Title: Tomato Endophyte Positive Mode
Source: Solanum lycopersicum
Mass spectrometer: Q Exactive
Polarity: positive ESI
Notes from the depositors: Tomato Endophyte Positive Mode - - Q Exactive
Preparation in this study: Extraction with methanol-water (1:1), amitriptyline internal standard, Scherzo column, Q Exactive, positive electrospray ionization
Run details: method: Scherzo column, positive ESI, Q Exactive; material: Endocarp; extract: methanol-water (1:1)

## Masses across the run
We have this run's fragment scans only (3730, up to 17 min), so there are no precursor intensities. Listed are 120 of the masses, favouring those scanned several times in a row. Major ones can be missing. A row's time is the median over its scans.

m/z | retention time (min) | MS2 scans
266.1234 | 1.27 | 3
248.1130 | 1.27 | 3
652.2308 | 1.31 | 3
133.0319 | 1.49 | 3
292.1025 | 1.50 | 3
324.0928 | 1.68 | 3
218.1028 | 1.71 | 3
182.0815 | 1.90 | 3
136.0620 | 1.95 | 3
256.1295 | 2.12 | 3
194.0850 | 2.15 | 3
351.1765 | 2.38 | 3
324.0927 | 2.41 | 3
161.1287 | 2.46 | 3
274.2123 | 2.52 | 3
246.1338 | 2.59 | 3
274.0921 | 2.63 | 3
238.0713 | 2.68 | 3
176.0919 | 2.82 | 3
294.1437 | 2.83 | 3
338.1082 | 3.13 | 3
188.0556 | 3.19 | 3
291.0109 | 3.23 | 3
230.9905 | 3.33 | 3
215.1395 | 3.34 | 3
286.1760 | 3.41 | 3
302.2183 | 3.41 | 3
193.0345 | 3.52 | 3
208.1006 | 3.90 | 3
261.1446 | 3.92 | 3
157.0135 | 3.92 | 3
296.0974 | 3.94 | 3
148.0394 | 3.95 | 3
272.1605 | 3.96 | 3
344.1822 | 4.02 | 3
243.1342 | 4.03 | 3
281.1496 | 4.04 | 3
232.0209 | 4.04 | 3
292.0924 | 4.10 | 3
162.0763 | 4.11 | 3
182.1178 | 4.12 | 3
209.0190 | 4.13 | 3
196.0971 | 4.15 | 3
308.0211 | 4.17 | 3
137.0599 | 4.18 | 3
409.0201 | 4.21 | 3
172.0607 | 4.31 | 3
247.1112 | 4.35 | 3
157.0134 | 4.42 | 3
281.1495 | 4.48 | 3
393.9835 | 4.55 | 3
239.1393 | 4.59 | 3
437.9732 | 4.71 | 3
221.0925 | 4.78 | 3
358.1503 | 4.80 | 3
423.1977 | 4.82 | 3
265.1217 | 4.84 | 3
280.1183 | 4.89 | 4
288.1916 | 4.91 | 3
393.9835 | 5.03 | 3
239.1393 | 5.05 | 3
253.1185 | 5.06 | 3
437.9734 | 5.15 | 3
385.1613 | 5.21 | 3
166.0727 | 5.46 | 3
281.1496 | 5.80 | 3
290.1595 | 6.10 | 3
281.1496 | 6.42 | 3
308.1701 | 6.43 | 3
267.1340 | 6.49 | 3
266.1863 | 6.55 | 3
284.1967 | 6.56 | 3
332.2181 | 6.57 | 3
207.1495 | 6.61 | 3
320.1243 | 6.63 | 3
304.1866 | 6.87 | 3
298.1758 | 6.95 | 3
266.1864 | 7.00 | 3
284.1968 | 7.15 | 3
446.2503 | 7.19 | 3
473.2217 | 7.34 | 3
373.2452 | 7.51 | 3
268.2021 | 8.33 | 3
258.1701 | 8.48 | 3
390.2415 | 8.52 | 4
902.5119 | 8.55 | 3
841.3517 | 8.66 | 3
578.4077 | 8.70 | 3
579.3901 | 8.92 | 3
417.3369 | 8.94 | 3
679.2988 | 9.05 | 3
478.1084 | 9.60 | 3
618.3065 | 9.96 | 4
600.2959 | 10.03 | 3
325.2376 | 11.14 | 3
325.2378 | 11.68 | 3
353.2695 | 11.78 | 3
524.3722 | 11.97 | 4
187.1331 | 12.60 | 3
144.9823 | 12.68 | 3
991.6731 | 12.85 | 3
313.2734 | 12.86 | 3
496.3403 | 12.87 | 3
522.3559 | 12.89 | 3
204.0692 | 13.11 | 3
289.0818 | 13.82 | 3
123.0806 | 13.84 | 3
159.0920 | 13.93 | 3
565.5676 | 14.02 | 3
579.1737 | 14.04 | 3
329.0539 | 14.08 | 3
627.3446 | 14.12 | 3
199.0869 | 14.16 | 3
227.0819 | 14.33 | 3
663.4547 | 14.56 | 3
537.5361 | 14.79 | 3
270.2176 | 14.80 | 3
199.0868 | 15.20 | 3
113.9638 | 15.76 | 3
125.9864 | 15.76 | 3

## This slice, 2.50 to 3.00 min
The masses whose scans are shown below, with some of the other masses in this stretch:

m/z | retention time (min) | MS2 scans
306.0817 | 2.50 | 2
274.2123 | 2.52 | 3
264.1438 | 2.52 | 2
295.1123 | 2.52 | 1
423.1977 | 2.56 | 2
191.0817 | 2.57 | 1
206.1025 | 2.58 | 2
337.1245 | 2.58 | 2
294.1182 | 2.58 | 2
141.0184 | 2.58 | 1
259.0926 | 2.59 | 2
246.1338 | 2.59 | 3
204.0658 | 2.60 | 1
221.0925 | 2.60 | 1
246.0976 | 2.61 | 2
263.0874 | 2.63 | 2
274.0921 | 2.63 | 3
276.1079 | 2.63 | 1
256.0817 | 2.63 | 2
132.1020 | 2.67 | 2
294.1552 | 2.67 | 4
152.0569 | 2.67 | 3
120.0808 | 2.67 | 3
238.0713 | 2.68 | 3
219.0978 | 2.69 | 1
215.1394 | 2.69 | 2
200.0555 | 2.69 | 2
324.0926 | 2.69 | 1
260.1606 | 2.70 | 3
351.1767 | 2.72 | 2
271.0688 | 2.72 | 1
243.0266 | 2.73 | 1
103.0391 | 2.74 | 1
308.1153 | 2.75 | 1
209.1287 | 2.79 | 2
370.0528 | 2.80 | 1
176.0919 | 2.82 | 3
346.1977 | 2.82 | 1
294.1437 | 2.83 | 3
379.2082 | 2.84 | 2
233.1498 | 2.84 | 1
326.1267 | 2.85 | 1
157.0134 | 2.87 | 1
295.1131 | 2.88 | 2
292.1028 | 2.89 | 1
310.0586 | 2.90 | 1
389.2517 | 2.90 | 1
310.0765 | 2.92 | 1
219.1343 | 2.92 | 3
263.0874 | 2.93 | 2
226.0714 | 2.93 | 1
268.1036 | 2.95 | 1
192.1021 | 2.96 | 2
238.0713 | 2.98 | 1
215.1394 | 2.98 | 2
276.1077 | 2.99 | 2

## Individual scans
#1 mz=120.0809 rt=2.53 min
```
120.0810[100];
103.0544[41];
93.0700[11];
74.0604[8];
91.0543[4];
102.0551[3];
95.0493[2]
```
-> Ion formula C8H10N+; adduct and structure open. May be an in-source fragment.
Peak assignments:
- m/z 91.0543 C7H7+ loss of CH3N
- m/z 93.0700 C7H9+ loss of HCN
- m/z 103.0544 C8H7+ loss of NH3
- m/z 120.0810 C8H10N+ precursor

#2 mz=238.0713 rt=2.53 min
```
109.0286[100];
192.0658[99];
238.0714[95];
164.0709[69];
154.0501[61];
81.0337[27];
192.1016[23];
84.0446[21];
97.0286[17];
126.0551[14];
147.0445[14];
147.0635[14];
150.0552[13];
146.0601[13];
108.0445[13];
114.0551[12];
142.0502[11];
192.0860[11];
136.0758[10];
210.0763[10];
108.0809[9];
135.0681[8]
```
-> Likely formula C11H11NO5 ([M+H]+, ion C11H12NO5+). Class: Carboxylic acids and derivatives.
Structure candidates for C11H11NO5 [M+H]+, most likely first:
- 38% O=C(CN1C(=O)CCC1C(=O)O)c1ccco1
- 62% something else
Peak assignments:
- m/z 81.0337 C5H5O+
- m/z 84.0446 C4H6NO+
- m/z 97.0286 C5H5O2+
- m/z 108.0445 C6H6NO+
- m/z 108.0809 C7H10N+
- m/z 109.0286 C6H5O2+
- m/z 114.0551 C5H8NO2+
- m/z 126.0551 C6H8NO2+
- m/z 136.0758 C8H10NO+
- m/z 142.0502 C6H8NO3+ loss of C5H4O2
- m/z 146.0601 C9H8NO+ loss of C2H4O4
- m/z 147.0445 C9H7O2+ loss of C2H5NO3
- m/z 150.0552 C8H8NO2+ loss of C3H4O3
- m/z 154.0501 C7H8NO3+ loss of C4H4O2
- m/z 164.0709 C9H10NO2+ loss of C2H2O3
- m/z 192.0658 C10H10NO3+ loss of CH2O2
- m/z 210.0763 C10H12NO4+ loss of CO
- m/z 238.0714 C11H12NO5+ precursor

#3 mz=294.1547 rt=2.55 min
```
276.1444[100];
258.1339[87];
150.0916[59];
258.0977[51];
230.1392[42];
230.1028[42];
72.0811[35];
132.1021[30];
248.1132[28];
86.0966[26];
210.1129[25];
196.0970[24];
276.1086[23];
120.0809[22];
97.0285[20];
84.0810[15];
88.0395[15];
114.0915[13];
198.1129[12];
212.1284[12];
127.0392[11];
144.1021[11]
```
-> [M+H]+ of C12H23NO7; a weak lead is CC(C)CC(NC(C=O)C(O)C(O)C(O)CO)C(=O)O or something close to it.
Structure candidates for C12H23NO7 [M+H]+, most likely first:
- 29% CC(C)CC(NC(C=O)C(O)C(O)C(O)CO)C(=O)O
- 71% something else
Peak assignments:
- m/z 72.0811 C4H10N+
- m/z 84.0810 C5H10N+
- m/z 86.0966 C5H12N+
- m/z 88.0395 C3H6NO2+
- m/z 97.0285 C5H5O2+
- m/z 114.0915 C6H12NO+
- m/z 120.0809 C8H10N+
- m/z 127.0392 C6H7O3+
- m/z 132.1021 C6H14NO2+
- m/z 144.1021 C7H14NO2+
- m/z 150.0916 C9H12NO+
- m/z 196.0970 C10H14NO3+
- m/z 198.1129 C10H16NO3+
- m/z 210.1129 C11H16NO3+
- m/z 212.1284 C11H18NO3+
- m/z 230.1028 C10H16NO5+
- m/z 230.1392 C11H20NO4+ loss of CH2O2 + H2O
- m/z 248.1132 C10H18NO6+ loss of C2H6O
- m/z 258.1339 C12H20NO5+ loss of 2 H2O
- m/z 276.1444 C12H22NO6+ loss of H2O

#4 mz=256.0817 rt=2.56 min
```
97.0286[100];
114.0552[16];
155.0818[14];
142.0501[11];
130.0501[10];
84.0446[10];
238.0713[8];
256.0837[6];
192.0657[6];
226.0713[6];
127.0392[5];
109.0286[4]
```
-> Ion formula C11H14NO6+; adduct and structure open.
Peak assignments:
- m/z 84.0446 C4H6NO+
- m/z 97.0286 C5H5O2+
- m/z 109.0286 C6H5O2+
- m/z 114.0552 C5H8NO2+
- m/z 127.0392 C6H7O3+
- m/z 130.0501 C5H8NO3+
- m/z 142.0501 C6H8NO3+
- m/z 192.0657 C10H10NO3+ loss of CH2O2 + H2O
- m/z 226.0713 C10H12NO5+ loss of CH2O
- m/z 238.0713 C11H12NO5+ loss of H2O
- m/z 256.0837 C11H14NO6+ precursor

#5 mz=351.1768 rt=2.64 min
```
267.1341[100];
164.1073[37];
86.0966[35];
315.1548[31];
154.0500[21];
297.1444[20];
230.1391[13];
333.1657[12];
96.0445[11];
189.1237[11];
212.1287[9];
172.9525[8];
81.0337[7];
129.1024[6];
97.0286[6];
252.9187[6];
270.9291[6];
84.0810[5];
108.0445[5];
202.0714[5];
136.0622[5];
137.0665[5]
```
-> Likely formula C14H26N2O8 ([M+H]+, ion C14H27N2O8+). Class: Carboxylic acids and derivatives.
Structure candidates for C14H26N2O8 [M+H]+, most likely first:
- 10% CC(C)CC(NCC(=O)C(O)C(O)C(O)CO)C(=O)NCC(=O)O (in silico)
- 3% CC(C)CC(NC(C=O)C(O)C(O)C(O)CO)C(=O)NCC(=O)O (in silico)
- 87% something else
Peak assignments:
- m/z 81.0337 C5H5O+
- m/z 84.0810 C5H10N+
- m/z 86.0966 C5H12N+
- m/z 96.0445 C5H6NO+
- m/z 97.0286 C5H5O2+
- m/z 108.0445 C6H6NO+
- m/z 129.1024 C6H13N2O+
- m/z 154.0500 C7H8NO3+
- m/z 164.1073 C10H14NO+
- m/z 189.1237 C8H17N2O3+
- m/z 202.0714 C8H12NO5+
- m/z 212.1287 C11H18NO3+
- m/z 230.1391 C11H20NO4+
- m/z 267.1341 C13H19N2O4+
- m/z 297.1444 C14H21N2O5+ loss of 3 H2O
- m/z 315.1548 C14H23N2O6+ loss of 2 H2O
- m/z 333.1657 C14H25N2O7+ loss of H2O

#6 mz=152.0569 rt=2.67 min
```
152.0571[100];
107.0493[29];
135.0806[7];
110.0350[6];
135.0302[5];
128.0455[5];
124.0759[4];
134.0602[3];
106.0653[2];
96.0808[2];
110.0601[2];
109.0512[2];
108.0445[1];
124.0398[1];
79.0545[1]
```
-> Ion formula C5H6N5O+; adduct and structure open.

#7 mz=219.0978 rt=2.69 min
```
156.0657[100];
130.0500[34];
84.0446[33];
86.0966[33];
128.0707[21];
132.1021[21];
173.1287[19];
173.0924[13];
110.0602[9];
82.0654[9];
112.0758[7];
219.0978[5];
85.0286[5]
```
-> Likely formula C8H14N2O5 ([M+H]+, ion C8H15N2O5+). Class: Carboxylic acids and derivatives.
Peak assignments:
- m/z 82.0654 C5H8N+
- m/z 84.0446 C4H6NO+
- m/z 85.0286 C4H5O2+
- m/z 86.0966 C5H12N+
- m/z 110.0602 C6H8NO+
- m/z 112.0758 C6H10NO+
- m/z 128.0707 C6H10NO2+ loss of C2H5NO3
- m/z 130.0500 C5H8NO3+ loss of C3H7NO2
- m/z 132.1021 C6H14NO2+ loss of C2HNO3
- m/z 156.0657 C7H10NO3+ loss of CH5NO2
- m/z 173.0924 C7H13N2O3+ loss of CH2O2
- m/z 219.0978 C8H15N2O5+ precursor

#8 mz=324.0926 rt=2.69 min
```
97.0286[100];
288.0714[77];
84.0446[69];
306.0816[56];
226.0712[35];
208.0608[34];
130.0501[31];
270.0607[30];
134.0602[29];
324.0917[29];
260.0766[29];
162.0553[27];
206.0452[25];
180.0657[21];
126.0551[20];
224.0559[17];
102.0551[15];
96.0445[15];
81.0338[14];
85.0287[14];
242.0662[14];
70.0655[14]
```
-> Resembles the [M+H]+ spectrum of a known compound (O=CC(NC(CCC(=O)O)C(=O)O)C(O)C(O)C(O)CO, m/z 310.1133); the precursor differs by +O -H2. That gives C11H17NO10 ([M+H]+). The link is tentative.
Peak assignments:
- m/z 84.0446 C4H6NO+
- m/z 85.0287 C4H5O2+
- m/z 97.0286 C5H5O2+
- m/z 102.0551 C4H8NO2+
- m/z 126.0551 C6H8NO2+
- m/z 130.0501 C5H8NO3+
- m/z 180.0657 C9H10NO3+
- m/z 206.0452 C10H8NO4+
- m/z 208.0608 C10H10NO4+
- m/z 224.0559 C10H10NO5+
- m/z 226.0712 C10H12NO5+
- m/z 242.0662 C10H12NO6+
- m/z 260.0766 C10H14NO7+ loss of CH2O2 + H2O
- m/z 270.0607 C11H12NO7+ loss of 3 H2O
- m/z 288.0714 C11H14NO8+ loss of 2 H2O
- m/z 306.0816 C11H16NO9+ loss of H2O
- m/z 324.0917 C11H18NO10+ precursor

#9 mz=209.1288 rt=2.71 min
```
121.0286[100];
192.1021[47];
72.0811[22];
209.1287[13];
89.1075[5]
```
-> Ion formula C11H17N2O2+; adduct and structure open. Class: Benzene and substituted derivatives.
Peak assignments:
- m/z 72.0811 C4H10N+
- m/z 89.1075 C4H13N2+
- m/z 121.0286 C7H5O2+ loss of C4H12N2
- m/z 192.1021 C11H14NO2+ loss of NH3
- m/z 209.1287 C11H17N2O2+ precursor

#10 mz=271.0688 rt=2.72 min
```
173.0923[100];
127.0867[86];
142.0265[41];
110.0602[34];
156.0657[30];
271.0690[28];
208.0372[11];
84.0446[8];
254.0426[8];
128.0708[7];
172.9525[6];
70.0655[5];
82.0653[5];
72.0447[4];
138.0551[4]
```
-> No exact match. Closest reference: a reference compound, O=C(O)CCC(NCCOP(=O)(O)O)C(=O)O ([M+H]+ 272.0530), shifted by -0.9840 (+HN -O). That gives C7H15N2O7P ([M+H]+). The formula is firmer than the structure.
Peak assignments:
- m/z 82.0653 C5H8N+
- m/z 84.0446 C4H6NO+
- m/z 110.0602 C6H8NO+
- m/z 127.0867 C6H11N2O+
- m/z 128.0708 C6H10NO2+
- m/z 173.0923 C7H13N2O3+ loss of H3PO4
- m/z 254.0426 C7H13NO7P+ loss of NH3
- m/z 271.0690 C7H16N2O7P+ precursor

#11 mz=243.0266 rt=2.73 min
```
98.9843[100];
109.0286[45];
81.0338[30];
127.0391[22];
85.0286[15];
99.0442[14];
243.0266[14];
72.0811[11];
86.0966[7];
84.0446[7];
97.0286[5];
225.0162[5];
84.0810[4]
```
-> Ion formula C6H12O8P+; adduct and structure open.
Peak assignments:
- m/z 81.0338 C5H5O+
- m/z 85.0286 C4H5O2+
- m/z 97.0286 C5H5O2+
- m/z 98.9843 H4O4P+
- m/z 99.0442 C5H7O2+
- m/z 109.0286 C6H5O2+
- m/z 127.0391 C6H7O3+
- m/z 225.0162 C6H10O7P+ loss of H2O
- m/z 243.0266 C6H12O8P+ precursor

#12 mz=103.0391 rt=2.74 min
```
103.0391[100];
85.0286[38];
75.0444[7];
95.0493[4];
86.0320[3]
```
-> Likely formula C4H6O3 ([M+H]+, ion C4H7O3+).
Structure candidates for C4H6O3 [M+H]+, most likely first:
- 19% Acetoacetic acid, CC(=O)CC(=O)O
- 7% 3-hydroxyoxolan-2-one, O=C1OCCC1O
- 5% O=C1CC(O)CO1
- 4% 2-Oxobutyric acid, CCC(=O)C(=O)O
- 65% something else
Peak assignments:
- m/z 75.0444 C3H7O2+ loss of CO
- m/z 85.0286 C4H5O2+ loss of H2O
- m/z 103.0391 C4H7O3+ precursor

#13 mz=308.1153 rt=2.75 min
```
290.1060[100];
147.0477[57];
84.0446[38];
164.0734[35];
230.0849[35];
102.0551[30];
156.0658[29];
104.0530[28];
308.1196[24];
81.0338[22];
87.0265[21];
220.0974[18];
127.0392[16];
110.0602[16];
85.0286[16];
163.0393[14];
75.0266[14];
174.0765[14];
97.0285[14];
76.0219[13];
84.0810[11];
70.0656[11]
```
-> Mass differences fit H2O to 290.1060. Tentative formulas, best first: C12H22NO6S+ 0.76. Top candidate: [M+H]+ of C12H21NO6S. Under C12H22NO6S+: peaks explained: 290.1060 C12H20NO5S+, 230.0849 C10H16NO3S+, 220.0974 C12H14NO3+, 174.0765 C7H12NO4+, 164.0734 C6H14NO2S+, 163.0393 C9H7O3+, 156.0658 C7H10NO3+, 147.0477 C6H11O2S+, 127.0392 C6H7O3+, 110.0602 C6H8NO+, 104.0530 C4H10NS+, 102.0551 C4H8NO2+, 97.0285 C5H5O2+, 87.0265 C4H7S+, 85.0286 C4H5O2+, 84.0810 C5H10N+, 84.0446 C4H6NO+, 81.0338 C5H5O+, 76.0219 C2H6NS+, 75.0266 C3H7S+, 70.0656 C4H8N+.

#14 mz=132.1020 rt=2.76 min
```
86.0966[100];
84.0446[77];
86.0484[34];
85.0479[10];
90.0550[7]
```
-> Likely formula C6H13NO2 ([M+H]+, ion C6H14NO2+).
Peak assignments:
- m/z 84.0446 C4H6NO+
- m/z 86.0966 C5H12N+ loss of CH2O2
- m/z 90.0550 C3H8NO2+ loss of C3H6

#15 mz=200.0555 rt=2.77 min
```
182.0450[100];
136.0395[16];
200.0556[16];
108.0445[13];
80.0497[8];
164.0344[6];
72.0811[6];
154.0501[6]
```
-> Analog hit: 2,3,4-Trihydroxybenzoic acid | O=C(O)c1ccc(O)c(O)c1O | [M+H]+ | delta +29.0265 | +CH3N. That gives C8H9NO5 ([M+H]+). Treat the relationship as a lead only.
Peak assignments:
- m/z 80.0497 C5H6N+
- m/z 108.0445 C6H6NO+ loss of C2H4O4
- m/z 136.0395 C7H6NO2+ loss of CH2O2 + H2O
- m/z 154.0501 C7H8NO3+ loss of CH2O2
- m/z 164.0344 C8H6NO3+ loss of 2 H2O
- m/z 182.0450 C8H8NO4+ loss of H2O
- m/z 200.0556 C8H10NO5+ precursor

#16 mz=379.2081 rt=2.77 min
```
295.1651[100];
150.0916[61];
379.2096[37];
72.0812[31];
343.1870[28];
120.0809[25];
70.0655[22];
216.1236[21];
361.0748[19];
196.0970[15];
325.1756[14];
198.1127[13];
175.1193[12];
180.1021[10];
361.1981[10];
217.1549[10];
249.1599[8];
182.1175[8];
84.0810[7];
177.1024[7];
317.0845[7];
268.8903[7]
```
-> Likely formula C16H30N2O8 ([M+H]+, ion C16H31N2O8+). Class: Carboxylic acids and derivatives.
Structure candidates for C16H30N2O8 [M+H]+, most likely first:
- 12% CC(C)C(NC(=O)C(NCC(=O)C(O)C(O)C(O)CO)C(C)C)C(=O)O (in silico)
- 4% CC(C)C(NC(=O)C(NCC1(O)OC(CO)C(O)C1O)C(C)C)C(=O)O (in silico)
- 84% something else
Peak assignments:
- m/z 70.0655 C4H8N+
- m/z 72.0812 C4H10N+
- m/z 84.0810 C5H10N+
- m/z 120.0809 C8H10N+
- m/z 150.0916 C9H12NO+
- m/z 177.1024 C10H13N2O+
- m/z 180.1021 C10H14NO2+
- m/z 182.1175 C10H16NO2+
- m/z 196.0970 C10H14NO3+
- m/z 198.1127 C10H16NO3+
- m/z 216.1236 C10H18NO4+
- m/z 217.1549 C10H21N2O3+
- m/z 249.1599 C14H21N2O2+
- m/z 295.1651 C15H23N2O4+
- m/z 325.1756 C16H25N2O5+ loss of 3 H2O
- m/z 343.1870 C16H27N2O6+ loss of 2 H2O
- m/z 361.1981 C16H29N2O7+ loss of H2O
- m/z 379.2096 C16H31N2O8+ precursor

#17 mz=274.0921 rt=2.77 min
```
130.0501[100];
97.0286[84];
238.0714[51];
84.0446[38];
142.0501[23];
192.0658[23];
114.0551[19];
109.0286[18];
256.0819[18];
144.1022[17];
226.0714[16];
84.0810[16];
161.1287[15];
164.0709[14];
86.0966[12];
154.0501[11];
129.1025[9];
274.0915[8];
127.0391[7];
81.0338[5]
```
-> Ion formula C11H16NO7+; adduct and structure open. Class: Carboxylic acids and derivatives.
Structure candidates for C11H17NO8 [M+H-H2O]+, most likely first:
- 12% N-Fructosyl pyroglutamate, O=C(O)C1CCC(=O)N1CC1(O)OC(CO)C(O)C1O
- 7% O=C(O)C1CCC(=O)N1CC1(O)OCC(O)C(O)C1O
- 4% O=C(CN1C(=O)CCC1C(=O)O)C(O)C(O)C(O)CO
- 77% something else
Peak assignments:
- m/z 81.0338 C5H5O+
- m/z 84.0446 C4H6NO+
- m/z 84.0810 C5H10N+
- m/z 86.0966 C5H12N+
- m/z 97.0286 C5H5O2+
- m/z 109.0286 C6H5O2+
- m/z 114.0551 C5H8NO2+
- m/z 127.0391 C6H7O3+
- m/z 130.0501 C5H8NO3+
- m/z 142.0501 C6H8NO3+
- m/z 144.1022 C7H14NO2+
- m/z 154.0501 C7H8NO3+
- m/z 164.0709 C9H10NO2+
- m/z 192.0658 C10H10NO3+
- m/z 226.0714 C10H12NO5+ loss of CH4O2
- m/z 238.0714 C11H12NO5+ loss of 2 H2O
- m/z 256.0819 C11H14NO6+ loss of H2O
- m/z 274.0915 C11H16NO7+ precursor

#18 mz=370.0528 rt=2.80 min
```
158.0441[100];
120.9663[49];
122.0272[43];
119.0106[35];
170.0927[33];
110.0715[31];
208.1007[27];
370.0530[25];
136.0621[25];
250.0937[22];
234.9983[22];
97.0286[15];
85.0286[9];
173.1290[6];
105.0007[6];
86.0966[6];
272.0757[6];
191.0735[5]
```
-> [M+Na]+ of C10H14N5O7P; best candidate, uncertain: adenosine 5'-monophosphate, Nc1ncnc2c1ncn2C1OC(COP(=O)(O)O)C(O)C1O. Class: Purine nucleotides.
Structure candidates for C10H14N5O7P [M+Na]+, most likely first:
- 66% adenosine 5'-monophosphate, Nc1ncnc2c1ncn2C1OC(COP(=O)(O)O)C(O)C1O
- 3% 3'-AMP, Nc1ncnc2c1ncn2C1OC(CO)C(OP(=O)(O)O)C1O
- 31% something else
Peak assignments:
- m/z 85.0286 C4H5O2+
- m/z 86.0966 C5H12N+
- m/z 97.0286 C5H5O2+
- m/z 110.0715 C5H8N3+
- m/z 119.0106 C5H4NaO2+
- m/z 136.0621 C5H6N5+
- m/z 170.0927 C7H12N3O2+
- m/z 272.0757 C10H11N5NaO3+ loss of H3PO4
- m/z 370.0530 C10H14N5NaO7P+ precursor

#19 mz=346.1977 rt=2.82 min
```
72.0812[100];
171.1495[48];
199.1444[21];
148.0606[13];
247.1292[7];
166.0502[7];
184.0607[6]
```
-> Likely formula C15H27N3O6 ([M+H]+, ion C15H28N3O6+). Class: Polypeptides.
Structure candidates for C15H27N3O6 [M+H]+, most likely first:
- 55% Val-Val-Glu, CC(C)C(N)C(=O)NC(C(=O)NC(CCC(=O)O)C(=O)O)C(C)C
- 45% something else
Peak assignments:
- m/z 72.0812 C4H10N+
- m/z 148.0606 C5H10NO4+
- m/z 166.0502 C8H8NO3+
- m/z 171.1495 C9H19N2O+
- m/z 184.0607 C8H10NO4+
- m/z 199.1444 C10H19N2O2+
- m/z 247.1292 C10H19N2O5+ loss of C5H9NO

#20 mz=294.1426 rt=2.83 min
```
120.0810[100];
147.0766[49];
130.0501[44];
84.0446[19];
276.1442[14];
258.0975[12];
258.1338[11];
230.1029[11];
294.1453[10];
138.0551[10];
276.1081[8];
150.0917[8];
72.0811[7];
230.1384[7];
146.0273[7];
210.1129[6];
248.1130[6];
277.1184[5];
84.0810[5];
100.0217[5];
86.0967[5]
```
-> Likely formula C14H19N3O4 ([M+H]+, ion C14H20N3O4+).
Peak assignments:
- m/z 72.0811 C4H10N+
- m/z 84.0446 C4H6NO+
- m/z 84.0810 C5H10N+
- m/z 86.0967 C5H12N+
- m/z 120.0810 C8H10N+
- m/z 130.0501 C5H8NO3+
- m/z 138.0551 C7H8NO2+
- m/z 147.0766 C5H11N2O3+
- m/z 150.0917 C9H12NO+
- m/z 210.1129 C11H16NO3+ loss of C3H4N2O
- m/z 277.1184 C14H17N2O4+ loss of NH3
- m/z 294.1453 C14H20N3O4+ precursor

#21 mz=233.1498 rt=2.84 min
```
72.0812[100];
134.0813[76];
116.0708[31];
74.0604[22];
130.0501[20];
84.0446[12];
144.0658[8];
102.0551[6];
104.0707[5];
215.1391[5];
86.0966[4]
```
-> Likely formula C10H20N2O4 ([M+H]+, ion C10H21N2O4+). Class: Carboxylic acids and derivatives.
Structure candidates for C10H20N2O4 [M+H]+, most likely first:
- 20% COC(=O)C(NC(=O)C(N)C(C)C)C(C)O (in silico)
- 80% something else
Peak assignments:
- m/z 72.0812 C4H10N+
- m/z 74.0604 C3H8NO+
- m/z 84.0446 C4H6NO+
- m/z 86.0966 C5H12N+
- m/z 102.0551 C4H8NO2+
- m/z 104.0707 C4H10NO2+
- m/z 116.0708 C5H10NO2+
- m/z 130.0501 C5H8NO3+
- m/z 134.0813 C5H12NO3+ loss of C5H9NO
- m/z 144.0658 C6H10NO3+ loss of C4H11NO
- m/z 215.1391 C10H19N2O3+ loss of H2O

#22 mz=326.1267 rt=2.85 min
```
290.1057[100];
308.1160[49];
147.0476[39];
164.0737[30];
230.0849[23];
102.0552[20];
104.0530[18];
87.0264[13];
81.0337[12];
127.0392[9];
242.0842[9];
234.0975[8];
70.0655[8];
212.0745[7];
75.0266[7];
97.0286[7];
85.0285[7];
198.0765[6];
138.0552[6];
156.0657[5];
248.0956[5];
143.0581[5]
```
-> Likely formula C12H23NO7S ([M+H]+, ion C12H24NO7S+).
Structure candidates for C12H23NO7S [M+H]+, most likely first:
- 16% COC(=O)C(CCSC)NCC(=O)C(O)C(O)C(O)CO (in silico)
- 84% something else
Peak assignments:
- m/z 70.0655 C4H8N+
- m/z 75.0266 C3H7S+
- m/z 81.0337 C5H5O+
- m/z 85.0285 C4H5O2+
- m/z 87.0264 C4H7S+
- m/z 97.0286 C5H5O2+
- m/z 102.0552 C4H8NO2+
- m/z 104.0530 C4H10NS+
- m/z 127.0392 C6H7O3+
- m/z 138.0552 C7H8NO2+
- m/z 147.0476 C6H11O2S+
- m/z 156.0657 C7H10NO3+
- m/z 164.0737 C6H14NO2S+
- m/z 198.0765 C9H12NO4+
- m/z 212.0745 C10H14NO2S+
- m/z 230.0849 C10H16NO3S+
- m/z 234.0975 C9H16NO6+ loss of C3H8OS
- m/z 242.0842 C11H16NO3S+
- m/z 248.0956 C10H18NO4S+ loss of C2H6O3
- m/z 290.1057 C12H20NO5S+ loss of 2 H2O
- m/z 308.1160 C12H22NO6S+ loss of H2O

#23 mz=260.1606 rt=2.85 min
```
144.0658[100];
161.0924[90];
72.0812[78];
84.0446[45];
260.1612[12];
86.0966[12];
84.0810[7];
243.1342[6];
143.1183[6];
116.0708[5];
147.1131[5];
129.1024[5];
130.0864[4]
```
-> Likely formula C11H21N3O4 ([M+H]+, ion C11H22N3O4+). Class: Carboxylic acids and derivatives.
Structure candidates for C11H21N3O4 [M+H]+, most likely first:
- 14% COC(=O)C(CCC(N)=O)NC(=O)C(N)C(C)C (in silico)
- 86% something else
Peak assignments:
- m/z 72.0812 C4H10N+
- m/z 84.0446 C4H6NO+
- m/z 84.0810 C5H10N+
- m/z 86.0966 C5H12N+
- m/z 116.0708 C5H10NO2+
- m/z 129.1024 C6H13N2O+
- m/z 130.0864 C6H12NO2+
- m/z 143.1183 C7H15N2O+
- m/z 144.0658 C6H10NO3+
- m/z 147.1131 C6H15N2O2+
- m/z 161.0924 C6H13N2O3+ loss of C5H9NO
- m/z 243.1342 C11H19N2O4+ loss of NH3
- m/z 260.1612 C11H22N3O4+ precursor

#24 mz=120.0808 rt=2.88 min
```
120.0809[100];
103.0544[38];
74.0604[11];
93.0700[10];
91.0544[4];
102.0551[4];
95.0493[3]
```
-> Ion formula C8H10N+; adduct and structure open. May be an in-source fragment.
Peak assignments:
- m/z 91.0544 C7H7+ loss of CH3N
- m/z 93.0700 C7H9+ loss of HCN
- m/z 103.0544 C8H7+ loss of NH3
- m/z 120.0809 C8H10N+ precursor

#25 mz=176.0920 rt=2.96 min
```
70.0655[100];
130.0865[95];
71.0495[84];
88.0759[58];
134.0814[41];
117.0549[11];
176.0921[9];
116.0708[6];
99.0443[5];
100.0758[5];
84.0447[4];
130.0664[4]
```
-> Likely formula C7H13NO4 ([M+H]+, ion C7H14NO4+).
Structure candidates for C7H13NO4 [M+H]+, most likely first:
- 11% 5-acetamido-2-hydroxypentanoic acid, CC(=O)NCCCC(O)C(=O)O
- 7% 2-acetamido-5-hydroxypentanoic acid, CC(=O)NC(CCCO)C(=O)O (in silico)
- 82% something else
Peak assignments:
- m/z 70.0655 C4H8N+
- m/z 71.0495 C4H7O+
- m/z 84.0447 C4H6NO+ loss of C3H8O3
- m/z 88.0759 C4H10NO+ loss of C3H4O3
- m/z 99.0443 C5H7O2+ loss of C2H7NO2
- m/z 100.0758 C5H10NO+ loss of C2H4O3
- m/z 116.0708 C5H10NO2+ loss of C2H4O2
- m/z 117.0549 C5H9O3+ loss of C2H5NO
- m/z 130.0865 C6H12NO2+ loss of CH2O2
- m/z 134.0814 C5H12NO3+ loss of C2H2O
- m/z 176.0921 C7H14NO4+ precursor

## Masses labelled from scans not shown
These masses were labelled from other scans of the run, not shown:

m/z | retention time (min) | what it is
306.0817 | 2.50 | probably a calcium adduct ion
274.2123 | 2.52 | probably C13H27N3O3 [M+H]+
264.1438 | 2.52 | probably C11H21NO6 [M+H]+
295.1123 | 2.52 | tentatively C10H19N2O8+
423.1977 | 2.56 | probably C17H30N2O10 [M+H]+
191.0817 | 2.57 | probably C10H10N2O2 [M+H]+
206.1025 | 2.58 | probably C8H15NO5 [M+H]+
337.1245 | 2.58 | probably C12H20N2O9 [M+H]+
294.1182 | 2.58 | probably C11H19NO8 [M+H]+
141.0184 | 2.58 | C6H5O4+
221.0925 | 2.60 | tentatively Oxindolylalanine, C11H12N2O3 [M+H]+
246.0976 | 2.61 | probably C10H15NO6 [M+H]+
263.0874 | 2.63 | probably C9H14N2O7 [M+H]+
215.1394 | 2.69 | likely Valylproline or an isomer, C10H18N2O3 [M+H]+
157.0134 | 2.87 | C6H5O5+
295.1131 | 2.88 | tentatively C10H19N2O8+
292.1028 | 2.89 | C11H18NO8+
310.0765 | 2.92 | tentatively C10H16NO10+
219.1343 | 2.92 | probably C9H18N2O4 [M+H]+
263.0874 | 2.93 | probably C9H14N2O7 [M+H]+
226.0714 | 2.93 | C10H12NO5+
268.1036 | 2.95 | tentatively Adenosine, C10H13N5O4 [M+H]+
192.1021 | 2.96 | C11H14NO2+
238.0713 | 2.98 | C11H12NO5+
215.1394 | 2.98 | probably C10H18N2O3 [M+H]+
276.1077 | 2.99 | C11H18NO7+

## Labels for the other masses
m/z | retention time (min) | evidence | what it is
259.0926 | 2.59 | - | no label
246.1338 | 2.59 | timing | probably [M+H-H2O]+ of the molecule that gives 264.1438 (C11H21NO6)
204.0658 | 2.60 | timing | probably [M+H-NH3]+ of the molecule that gives 221.0925 (tentatively Oxindolylalanine)
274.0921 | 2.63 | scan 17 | C11H16NO7+
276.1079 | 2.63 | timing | probably [M+H-H2O]+ of the molecule that gives 294.1182 (C11H19NO8)
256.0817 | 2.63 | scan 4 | C11H14NO6+
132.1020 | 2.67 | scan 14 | probably C6H13NO2 [M+H]+
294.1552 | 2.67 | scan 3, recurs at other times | tentatively CC(C)CC(NC(C=O)C(O)C(O)C(O)CO)C(=O)O or an isomer, C12H23NO7 [M+H]+ (perhaps background, or a peak's tail)
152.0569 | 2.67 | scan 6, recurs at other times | probably C5H6N5O+ (perhaps background, or a peak's tail)
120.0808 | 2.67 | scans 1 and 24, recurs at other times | C8H10N+ (perhaps background, or a peak's tail)
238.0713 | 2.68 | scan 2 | probably C11H11NO5 [M+H]+
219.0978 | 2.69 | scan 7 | probably C8H14N2O5 [M+H]+
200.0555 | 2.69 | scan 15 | probably C8H9NO5 [M+H]+
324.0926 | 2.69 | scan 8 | probably C11H17NO10 [M+H]+
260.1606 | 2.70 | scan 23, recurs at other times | probably C11H21N3O4 [M+H]+ (perhaps background, or a peak's tail)
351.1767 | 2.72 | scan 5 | probably C14H26N2O8 [M+H]+
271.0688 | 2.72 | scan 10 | probably C7H15N2O7P [M+H]+
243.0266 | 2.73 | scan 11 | C6H12O8P+
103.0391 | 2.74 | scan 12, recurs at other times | probably C4H6O3 [M+H]+ (perhaps background, or a peak's tail)
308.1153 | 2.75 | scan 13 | no label
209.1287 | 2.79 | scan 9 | C11H17N2O2+
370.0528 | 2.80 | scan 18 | tentatively adenosine 5'-monophosphate, C10H14N5O7P [M+Na]+
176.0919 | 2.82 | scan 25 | probably C7H13NO4 [M+H]+
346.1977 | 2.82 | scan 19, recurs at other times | probably C15H27N3O6 [M+H]+ (perhaps background, or a peak's tail)
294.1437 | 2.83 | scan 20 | probably C14H19N3O4 [M+H]+
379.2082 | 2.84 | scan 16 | probably C16H30N2O8 [M+H]+
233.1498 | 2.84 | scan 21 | probably C10H20N2O4 [M+H]+
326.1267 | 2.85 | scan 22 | probably C12H23NO7S [M+H]+
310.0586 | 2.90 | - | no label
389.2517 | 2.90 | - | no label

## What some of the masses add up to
- At 2.52 min, 2 masses probably come from one molecule, C11H21NO6: 264.1438 [M+H]+ and 246.1338 [M+H-H2O]+.
- At 2.58 min, 2 masses probably come from one molecule, C11H19NO8: 294.1182 [M+H]+ and 276.1079 [M+H-H2O]+.
- At 2.60 min, 2 masses probably come from one molecule, tentatively Oxindolylalanine (C11H12N2O3): 221.0925 [M+H]+ and 204.0658 [M+H-NH3]+.